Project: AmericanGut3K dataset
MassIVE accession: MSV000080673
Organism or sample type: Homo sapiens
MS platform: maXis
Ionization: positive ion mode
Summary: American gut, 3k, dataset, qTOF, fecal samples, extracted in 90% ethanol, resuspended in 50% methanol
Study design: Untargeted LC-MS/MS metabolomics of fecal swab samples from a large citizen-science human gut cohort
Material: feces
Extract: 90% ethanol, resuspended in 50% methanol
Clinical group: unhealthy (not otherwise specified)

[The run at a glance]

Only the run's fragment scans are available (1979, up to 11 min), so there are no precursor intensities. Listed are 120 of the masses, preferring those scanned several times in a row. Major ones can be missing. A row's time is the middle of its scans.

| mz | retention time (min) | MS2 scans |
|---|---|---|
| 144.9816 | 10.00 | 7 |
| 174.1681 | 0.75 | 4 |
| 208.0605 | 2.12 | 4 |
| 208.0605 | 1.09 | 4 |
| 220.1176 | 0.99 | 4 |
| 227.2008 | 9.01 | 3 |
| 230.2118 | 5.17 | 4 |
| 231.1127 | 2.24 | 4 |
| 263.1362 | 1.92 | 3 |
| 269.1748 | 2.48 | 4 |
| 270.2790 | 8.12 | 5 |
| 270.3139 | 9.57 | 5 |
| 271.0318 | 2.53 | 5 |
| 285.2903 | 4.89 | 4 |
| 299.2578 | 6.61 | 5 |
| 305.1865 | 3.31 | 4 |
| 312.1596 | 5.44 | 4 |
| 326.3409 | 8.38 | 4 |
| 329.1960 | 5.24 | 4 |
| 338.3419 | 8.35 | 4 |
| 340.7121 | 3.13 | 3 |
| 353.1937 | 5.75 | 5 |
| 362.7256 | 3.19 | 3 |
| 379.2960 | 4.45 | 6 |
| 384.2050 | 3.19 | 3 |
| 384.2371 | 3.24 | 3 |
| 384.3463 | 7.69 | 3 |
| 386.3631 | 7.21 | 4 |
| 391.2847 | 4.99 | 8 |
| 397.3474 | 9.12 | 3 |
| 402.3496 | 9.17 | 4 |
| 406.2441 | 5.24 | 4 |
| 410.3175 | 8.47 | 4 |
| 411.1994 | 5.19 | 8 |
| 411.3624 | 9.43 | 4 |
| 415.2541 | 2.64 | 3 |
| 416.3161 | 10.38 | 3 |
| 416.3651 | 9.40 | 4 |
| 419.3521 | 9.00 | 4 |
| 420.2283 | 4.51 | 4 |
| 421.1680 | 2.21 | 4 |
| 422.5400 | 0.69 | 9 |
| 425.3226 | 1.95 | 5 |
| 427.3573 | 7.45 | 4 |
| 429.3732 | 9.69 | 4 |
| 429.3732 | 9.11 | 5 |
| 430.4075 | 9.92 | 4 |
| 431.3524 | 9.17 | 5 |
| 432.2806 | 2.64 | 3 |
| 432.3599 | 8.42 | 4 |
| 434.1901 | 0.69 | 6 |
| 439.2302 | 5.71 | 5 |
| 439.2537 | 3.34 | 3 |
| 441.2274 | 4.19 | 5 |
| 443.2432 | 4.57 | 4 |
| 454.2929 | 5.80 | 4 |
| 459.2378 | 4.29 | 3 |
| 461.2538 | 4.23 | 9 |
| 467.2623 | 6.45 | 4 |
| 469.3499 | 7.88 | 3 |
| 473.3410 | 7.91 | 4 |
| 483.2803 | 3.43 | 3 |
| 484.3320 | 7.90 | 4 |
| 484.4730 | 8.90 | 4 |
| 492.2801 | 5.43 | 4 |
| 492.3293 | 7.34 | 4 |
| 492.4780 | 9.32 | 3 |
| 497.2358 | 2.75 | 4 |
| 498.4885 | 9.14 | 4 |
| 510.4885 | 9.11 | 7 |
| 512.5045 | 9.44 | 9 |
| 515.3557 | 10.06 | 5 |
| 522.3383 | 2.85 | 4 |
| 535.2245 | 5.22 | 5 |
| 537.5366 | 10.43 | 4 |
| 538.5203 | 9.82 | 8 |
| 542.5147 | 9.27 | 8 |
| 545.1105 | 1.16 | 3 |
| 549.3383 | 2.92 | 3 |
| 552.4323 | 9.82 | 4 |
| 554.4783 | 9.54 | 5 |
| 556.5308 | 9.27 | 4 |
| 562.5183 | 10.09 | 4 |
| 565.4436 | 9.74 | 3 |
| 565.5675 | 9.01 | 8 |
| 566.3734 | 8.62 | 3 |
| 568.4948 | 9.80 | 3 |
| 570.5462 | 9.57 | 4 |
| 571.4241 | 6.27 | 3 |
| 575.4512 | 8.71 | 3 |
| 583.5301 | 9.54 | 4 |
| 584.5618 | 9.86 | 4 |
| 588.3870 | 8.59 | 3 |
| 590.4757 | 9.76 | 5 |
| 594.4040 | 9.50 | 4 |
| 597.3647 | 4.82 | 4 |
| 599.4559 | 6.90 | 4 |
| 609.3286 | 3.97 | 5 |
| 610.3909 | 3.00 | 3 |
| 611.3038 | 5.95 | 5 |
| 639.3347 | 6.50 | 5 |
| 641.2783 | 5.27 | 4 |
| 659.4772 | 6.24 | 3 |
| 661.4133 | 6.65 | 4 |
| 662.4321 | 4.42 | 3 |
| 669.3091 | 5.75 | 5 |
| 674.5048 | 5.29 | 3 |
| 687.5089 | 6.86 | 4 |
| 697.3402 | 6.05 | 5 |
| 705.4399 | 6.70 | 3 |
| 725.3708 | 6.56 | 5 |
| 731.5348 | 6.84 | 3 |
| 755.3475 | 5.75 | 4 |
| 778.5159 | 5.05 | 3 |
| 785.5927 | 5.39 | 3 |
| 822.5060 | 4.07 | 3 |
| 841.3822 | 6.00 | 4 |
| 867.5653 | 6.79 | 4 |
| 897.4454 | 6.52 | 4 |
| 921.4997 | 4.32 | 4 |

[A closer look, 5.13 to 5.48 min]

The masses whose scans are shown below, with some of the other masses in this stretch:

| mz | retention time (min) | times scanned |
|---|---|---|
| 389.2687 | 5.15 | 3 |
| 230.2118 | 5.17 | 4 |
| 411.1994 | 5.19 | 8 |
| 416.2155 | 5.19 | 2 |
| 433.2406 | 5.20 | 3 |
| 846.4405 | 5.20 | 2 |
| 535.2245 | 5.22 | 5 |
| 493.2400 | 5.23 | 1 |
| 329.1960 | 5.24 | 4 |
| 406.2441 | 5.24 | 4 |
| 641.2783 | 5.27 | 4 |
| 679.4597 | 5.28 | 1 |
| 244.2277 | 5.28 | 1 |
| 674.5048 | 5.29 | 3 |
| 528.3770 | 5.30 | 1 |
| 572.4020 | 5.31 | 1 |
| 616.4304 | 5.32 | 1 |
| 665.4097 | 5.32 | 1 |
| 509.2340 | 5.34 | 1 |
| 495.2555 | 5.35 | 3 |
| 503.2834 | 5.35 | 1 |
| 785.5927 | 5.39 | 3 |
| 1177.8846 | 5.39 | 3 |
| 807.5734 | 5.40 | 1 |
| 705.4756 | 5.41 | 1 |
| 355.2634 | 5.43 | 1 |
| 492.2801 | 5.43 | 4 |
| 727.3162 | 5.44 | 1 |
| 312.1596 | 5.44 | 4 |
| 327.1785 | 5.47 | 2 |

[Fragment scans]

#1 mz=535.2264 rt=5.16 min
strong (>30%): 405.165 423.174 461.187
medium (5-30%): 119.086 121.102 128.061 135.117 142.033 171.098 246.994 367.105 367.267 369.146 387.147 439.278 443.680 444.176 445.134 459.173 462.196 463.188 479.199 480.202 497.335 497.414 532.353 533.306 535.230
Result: Fragments with one fitting formula: 135.117 C10H15+, 119.086 C9H11+. No confident formula. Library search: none.

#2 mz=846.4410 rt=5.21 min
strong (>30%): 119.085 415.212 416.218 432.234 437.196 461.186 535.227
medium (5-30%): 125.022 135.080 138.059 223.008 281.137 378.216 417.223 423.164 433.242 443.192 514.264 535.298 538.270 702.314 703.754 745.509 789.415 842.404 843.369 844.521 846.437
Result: Best ion formula, uncertain: C48H64NO12+. Another ion of the same compound would help confirm this.
Fragment ions: m/z 119.085 C9H11+; m/z 135.080 C9H11O+; m/z 223.008 C6H7O9+; m/z 415.212 C24H31O6+; m/z 416.218 C24H32O6+•; m/z 423.164 C21H27O9+; m/z 432.234 C21H36O9+•; m/z 433.242 C21H37O9+; m/z 437.196 C26H29O6+; m/z 443.192 C21H31O10+; m/z 514.264 C25H40NO10+; m/z 535.298 C25H45NO11+•; m/z 538.270 C35H38O5+•; m/z 846.437 precursor

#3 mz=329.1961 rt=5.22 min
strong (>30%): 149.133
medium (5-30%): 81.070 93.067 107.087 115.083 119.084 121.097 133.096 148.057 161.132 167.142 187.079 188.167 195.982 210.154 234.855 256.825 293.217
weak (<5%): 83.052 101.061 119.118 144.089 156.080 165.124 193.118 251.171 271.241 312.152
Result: Likely formula C17H28O6 ([M+H]+, ion C17H29O6+).
Fragment ions: m/z 81.070 C6H9+; m/z 149.133 C11H17+ (loss of C6H12O6); m/z 161.132 C12H17+ (loss of C5H12O6); m/z 167.142 C11H19O+ (loss of C6H10O5)

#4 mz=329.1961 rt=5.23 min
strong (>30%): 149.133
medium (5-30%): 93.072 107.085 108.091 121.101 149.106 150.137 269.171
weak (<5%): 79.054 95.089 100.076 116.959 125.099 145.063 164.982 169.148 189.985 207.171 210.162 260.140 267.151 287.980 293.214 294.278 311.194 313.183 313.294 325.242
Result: Likely formula C17H28O6 ([M+H]+, ion C17H29O6+). A better scan would help confirm this.
Fragment ions: m/z 79.054 C6H7+; m/z 107.085 C8H11+; m/z 121.101 C9H13+; m/z 149.133 C11H17+ (loss of C6H12O6)

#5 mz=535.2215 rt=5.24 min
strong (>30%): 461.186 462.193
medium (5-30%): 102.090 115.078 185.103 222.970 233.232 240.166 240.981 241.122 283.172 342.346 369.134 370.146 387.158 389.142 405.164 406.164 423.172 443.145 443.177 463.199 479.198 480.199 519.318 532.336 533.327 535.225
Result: Candidate ion formulas, none certain: C25H35N4O7S+ 0.09. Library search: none.

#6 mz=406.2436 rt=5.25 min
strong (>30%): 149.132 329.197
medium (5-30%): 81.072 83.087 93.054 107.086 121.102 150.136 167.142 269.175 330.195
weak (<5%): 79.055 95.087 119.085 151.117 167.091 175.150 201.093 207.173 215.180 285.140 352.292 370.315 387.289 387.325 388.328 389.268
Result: Best ion formula, uncertain: C19H36NO8+. A better scan would help confirm this.
Fragment ions: m/z 79.055 C6H7+; m/z 107.086 C8H11+; m/z 119.085 C9H11+; m/z 121.102 C9H13+; m/z 149.132 C11H17+; m/z 167.142 C11H19O+; m/z 269.175 C15H25O4+ (loss of C4H11NO4); m/z 329.197 C17H29O6+ (loss of C2H7NO2)

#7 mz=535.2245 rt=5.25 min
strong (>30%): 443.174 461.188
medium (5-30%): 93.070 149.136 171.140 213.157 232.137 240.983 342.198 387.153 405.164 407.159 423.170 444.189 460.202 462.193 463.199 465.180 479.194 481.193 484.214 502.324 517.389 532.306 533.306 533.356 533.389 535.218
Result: Precursor loses 3 H2O to 481.193. Fragments with one fitting formula: 93.070 C7H9+. No confident formula. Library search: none.

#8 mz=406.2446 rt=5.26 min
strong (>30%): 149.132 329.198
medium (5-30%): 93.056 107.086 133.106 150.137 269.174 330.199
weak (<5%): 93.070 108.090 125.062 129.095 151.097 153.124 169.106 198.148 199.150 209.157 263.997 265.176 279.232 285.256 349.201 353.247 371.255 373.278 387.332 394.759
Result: Best ion formula, uncertain: C19H36NO8+. A better scan would help confirm this.
Fragment ions: m/z 93.070 C7H9+; m/z 107.086 C8H11+; m/z 149.132 C11H17+; m/z 269.174 C15H25O4+ (loss of C4H11NO4)

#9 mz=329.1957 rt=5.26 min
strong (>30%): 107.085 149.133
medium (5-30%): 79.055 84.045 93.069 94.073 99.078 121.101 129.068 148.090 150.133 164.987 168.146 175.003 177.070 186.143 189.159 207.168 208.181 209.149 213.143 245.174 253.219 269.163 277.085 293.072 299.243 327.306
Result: Likely formula C17H28O6 ([M+H]+, ion C17H29O6+).
Fragment ions: m/z 107.085 C8H11+; m/z 121.101 C9H13+; m/z 149.133 C11H17+ (loss of C6H12O6); m/z 177.070 C14H9+

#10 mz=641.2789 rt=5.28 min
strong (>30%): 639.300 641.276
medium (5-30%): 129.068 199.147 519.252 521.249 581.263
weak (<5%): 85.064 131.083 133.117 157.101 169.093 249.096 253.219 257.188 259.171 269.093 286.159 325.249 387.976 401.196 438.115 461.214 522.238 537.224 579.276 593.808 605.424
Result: Fragments with one fitting formula: 157.101 C12H13+, 85.064 C5H9O+. No confident formula. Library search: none.

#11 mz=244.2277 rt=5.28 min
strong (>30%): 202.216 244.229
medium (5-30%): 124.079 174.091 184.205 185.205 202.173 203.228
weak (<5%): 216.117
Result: Likely formula C14H29NO2 ([M+H]+, ion C14H30NO2+).
Possible structures for C14H29NO2 [M+H]+ (probability): N-(12-hydroxydodecyl)acetamide, CC(=O)NCCCCCCCCCCCCO, p=0.11; other, p=0.89
Fragment ions: m/z 184.205 C12H26N+ (loss of C2H4O2); m/z 202.216 C12H28NO+ (loss of C2H2O); m/z 244.229 precursor

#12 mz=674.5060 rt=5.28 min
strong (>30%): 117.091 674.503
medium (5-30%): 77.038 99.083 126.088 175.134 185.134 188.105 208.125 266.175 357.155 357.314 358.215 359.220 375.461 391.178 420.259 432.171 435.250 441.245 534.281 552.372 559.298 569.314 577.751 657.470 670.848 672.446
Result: Composition C33H72NO12+; not identified further. A better scan would help confirm this.

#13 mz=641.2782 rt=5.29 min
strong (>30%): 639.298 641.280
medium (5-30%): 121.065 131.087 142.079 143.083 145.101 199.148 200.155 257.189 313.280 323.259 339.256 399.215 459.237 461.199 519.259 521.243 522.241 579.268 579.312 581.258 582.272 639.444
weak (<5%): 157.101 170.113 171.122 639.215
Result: Precursor loses C2H4O2 to 581.258. Fragments with one fitting formula: 157.101 C12H13+, 145.101 C11H13+. No confident formula. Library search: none.

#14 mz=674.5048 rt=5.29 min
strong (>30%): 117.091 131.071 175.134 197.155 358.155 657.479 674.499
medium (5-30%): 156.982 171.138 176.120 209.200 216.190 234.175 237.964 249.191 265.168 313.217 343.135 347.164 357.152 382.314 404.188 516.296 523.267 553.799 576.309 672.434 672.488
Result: Precursor loses NH3 to 657.479. Fragments with one fitting formula: 171.138 C10H19O2+, 117.091 C6H13O2+. No confident formula. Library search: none.

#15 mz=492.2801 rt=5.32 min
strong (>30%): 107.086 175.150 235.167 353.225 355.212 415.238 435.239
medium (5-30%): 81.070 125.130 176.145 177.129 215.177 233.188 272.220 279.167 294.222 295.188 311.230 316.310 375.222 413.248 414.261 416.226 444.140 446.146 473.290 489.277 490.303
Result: Composition C23H42NO10+; not identified further. A better scan would help confirm this.

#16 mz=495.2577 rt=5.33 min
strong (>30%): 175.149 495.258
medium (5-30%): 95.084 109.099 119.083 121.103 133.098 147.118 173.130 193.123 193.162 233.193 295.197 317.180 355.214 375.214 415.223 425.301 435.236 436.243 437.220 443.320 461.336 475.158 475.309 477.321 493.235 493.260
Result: Best ion formula, uncertain: C24H40NaO9+. A better scan would help confirm this.

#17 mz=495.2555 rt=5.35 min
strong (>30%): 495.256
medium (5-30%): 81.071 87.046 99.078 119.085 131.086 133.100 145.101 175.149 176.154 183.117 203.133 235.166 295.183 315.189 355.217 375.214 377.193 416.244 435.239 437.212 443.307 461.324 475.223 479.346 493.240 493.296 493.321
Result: Best ion formula, uncertain: C24H40NaO9+. A better scan would help confirm this.

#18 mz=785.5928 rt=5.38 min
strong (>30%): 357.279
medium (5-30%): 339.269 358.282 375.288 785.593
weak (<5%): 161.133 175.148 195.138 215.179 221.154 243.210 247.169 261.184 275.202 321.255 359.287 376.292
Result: Composition C48H81O8+; not identified further. Likely class: Steroids and steroid derivatives.
Fragment ions: m/z 339.269 C24H35O+; m/z 357.279 C24H37O2+; m/z 375.288 C24H39O3+; m/z 785.593 precursor

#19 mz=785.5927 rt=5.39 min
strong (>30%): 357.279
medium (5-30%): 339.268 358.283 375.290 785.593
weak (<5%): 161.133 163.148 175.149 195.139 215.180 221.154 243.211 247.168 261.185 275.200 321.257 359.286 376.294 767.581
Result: Composition C48H81O8+; not identified further. Likely class: Steroids and steroid derivatives.
Fragment ions: m/z 215.180 C16H23+; m/z 339.268 C24H35O+; m/z 357.279 C24H37O2+; m/z 375.290 C24H39O3+; m/z 785.593 precursor

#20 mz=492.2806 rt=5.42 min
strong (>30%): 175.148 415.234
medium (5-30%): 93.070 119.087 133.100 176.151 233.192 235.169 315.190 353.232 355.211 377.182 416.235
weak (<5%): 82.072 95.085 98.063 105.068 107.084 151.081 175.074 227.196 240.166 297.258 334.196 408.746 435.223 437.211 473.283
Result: Likely formula C23H38O10 ([M+NH4]+, ion C23H42NO10+). Likely class: Carboxylic acids and derivatives.
Possible structures for C23H38O10 [M+NH4]+ (probability): (4,6,7,9-tetraacetyloxy-5-propyldecan-2-yl) acetate, CCCC(C(CC(C)OC(C)=O)OC(C)=O)C(OC(C)=O)C(CC(C)OC(C)=O)OC(C)=O, p=0.09; CCCC(CC(CC(CC(CC(C)OC(C)=O)OC(C)=O)OC(C)=O)OC(C)=O)OC(C)=O (in silico), p=0.05; other, p=0.86
Fragment ions: m/z 93.070 C7H9+; m/z 95.085 C7H11+; m/z 133.100 C10H13+; m/z 175.148 C13H19+; m/z 235.169 C15H23O2+; m/z 353.232 C20H33O5+ (loss of C3H9NO5); m/z 355.211 C19H31O6+ (loss of C4H11NO4); m/z 435.223 C20H35O10+ (loss of C3H7N)

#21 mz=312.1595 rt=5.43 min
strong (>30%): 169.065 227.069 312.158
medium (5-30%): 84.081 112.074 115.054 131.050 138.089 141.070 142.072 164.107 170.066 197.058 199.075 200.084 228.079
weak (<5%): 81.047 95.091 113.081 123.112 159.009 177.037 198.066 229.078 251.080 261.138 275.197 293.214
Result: [M+H]+ of C19H21NO3; best candidate, uncertain: Piperettine, O=C(C=CC=CC=Cc1ccc2c(c1)OCO2)N1CCCCC1. Likely class: Benzodioxoles.
Possible structures for C19H21NO3 [M+H]+ (probability): Piperettine, O=C(C=CC=CC=Cc1ccc2c(c1)OCO2)N1CCCCC1, p=0.68; other, p=0.32
Fragment ions: m/z 84.081 C5H10N+; m/z 115.054 C9H7+ (loss of C10H15NO3); m/z 131.050 C9H7O+ (loss of C10H15NO2); m/z 141.070 C11H9+ (loss of C8H13NO3); m/z 164.107 C10H14NO+ (loss of C9H8O2); m/z 169.065 C12H9O+ (loss of C7H13NO2); m/z 199.075 C13H11O2+ (loss of C6H11NO); m/z 227.069 C14H11O3+ (loss of C5H11N); m/z 228.079 C14H12O3+•; m/z 312.158 precursor

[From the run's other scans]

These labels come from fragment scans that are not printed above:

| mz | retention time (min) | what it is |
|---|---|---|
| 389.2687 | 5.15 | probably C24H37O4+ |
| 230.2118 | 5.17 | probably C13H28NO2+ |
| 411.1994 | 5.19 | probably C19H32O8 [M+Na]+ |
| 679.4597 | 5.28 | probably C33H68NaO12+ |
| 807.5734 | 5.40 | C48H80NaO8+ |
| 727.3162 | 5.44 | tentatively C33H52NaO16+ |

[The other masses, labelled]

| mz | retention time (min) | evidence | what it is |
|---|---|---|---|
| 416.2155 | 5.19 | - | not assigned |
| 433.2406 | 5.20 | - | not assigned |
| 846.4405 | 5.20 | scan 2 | tentatively C48H64NO12+ |
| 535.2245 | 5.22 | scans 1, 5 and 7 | not assigned |
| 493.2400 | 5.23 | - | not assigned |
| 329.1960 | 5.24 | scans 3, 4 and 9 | probably C17H28O6 [M+H]+ |
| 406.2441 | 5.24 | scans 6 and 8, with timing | probably [M+NH4]+ of the molecule that gives 411.1994 (C19H32O8) |
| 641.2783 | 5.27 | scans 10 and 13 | not assigned |
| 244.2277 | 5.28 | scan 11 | probably C14H29NO2 [M+H]+ |
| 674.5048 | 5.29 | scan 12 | probably C33H72NO12+ |
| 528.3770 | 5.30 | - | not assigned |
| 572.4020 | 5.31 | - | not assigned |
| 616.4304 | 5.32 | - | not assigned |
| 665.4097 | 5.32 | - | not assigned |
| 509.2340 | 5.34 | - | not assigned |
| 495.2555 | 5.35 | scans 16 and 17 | tentatively C24H40NaO9+ |
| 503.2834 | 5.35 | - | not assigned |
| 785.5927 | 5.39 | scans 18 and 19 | C48H81O8+ |
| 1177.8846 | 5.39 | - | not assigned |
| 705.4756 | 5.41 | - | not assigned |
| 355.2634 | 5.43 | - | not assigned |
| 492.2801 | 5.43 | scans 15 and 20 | probably C23H38O10 [M+NH4]+ |
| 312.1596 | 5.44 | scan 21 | tentatively Piperettine, C19H21NO3 [M+H]+ |
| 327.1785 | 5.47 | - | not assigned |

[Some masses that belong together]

- At 5.19 min, 2 masses probably come from one molecule, C19H32O8: 411.1994 [M+Na]+ and 406.2441 [M+NH4]+.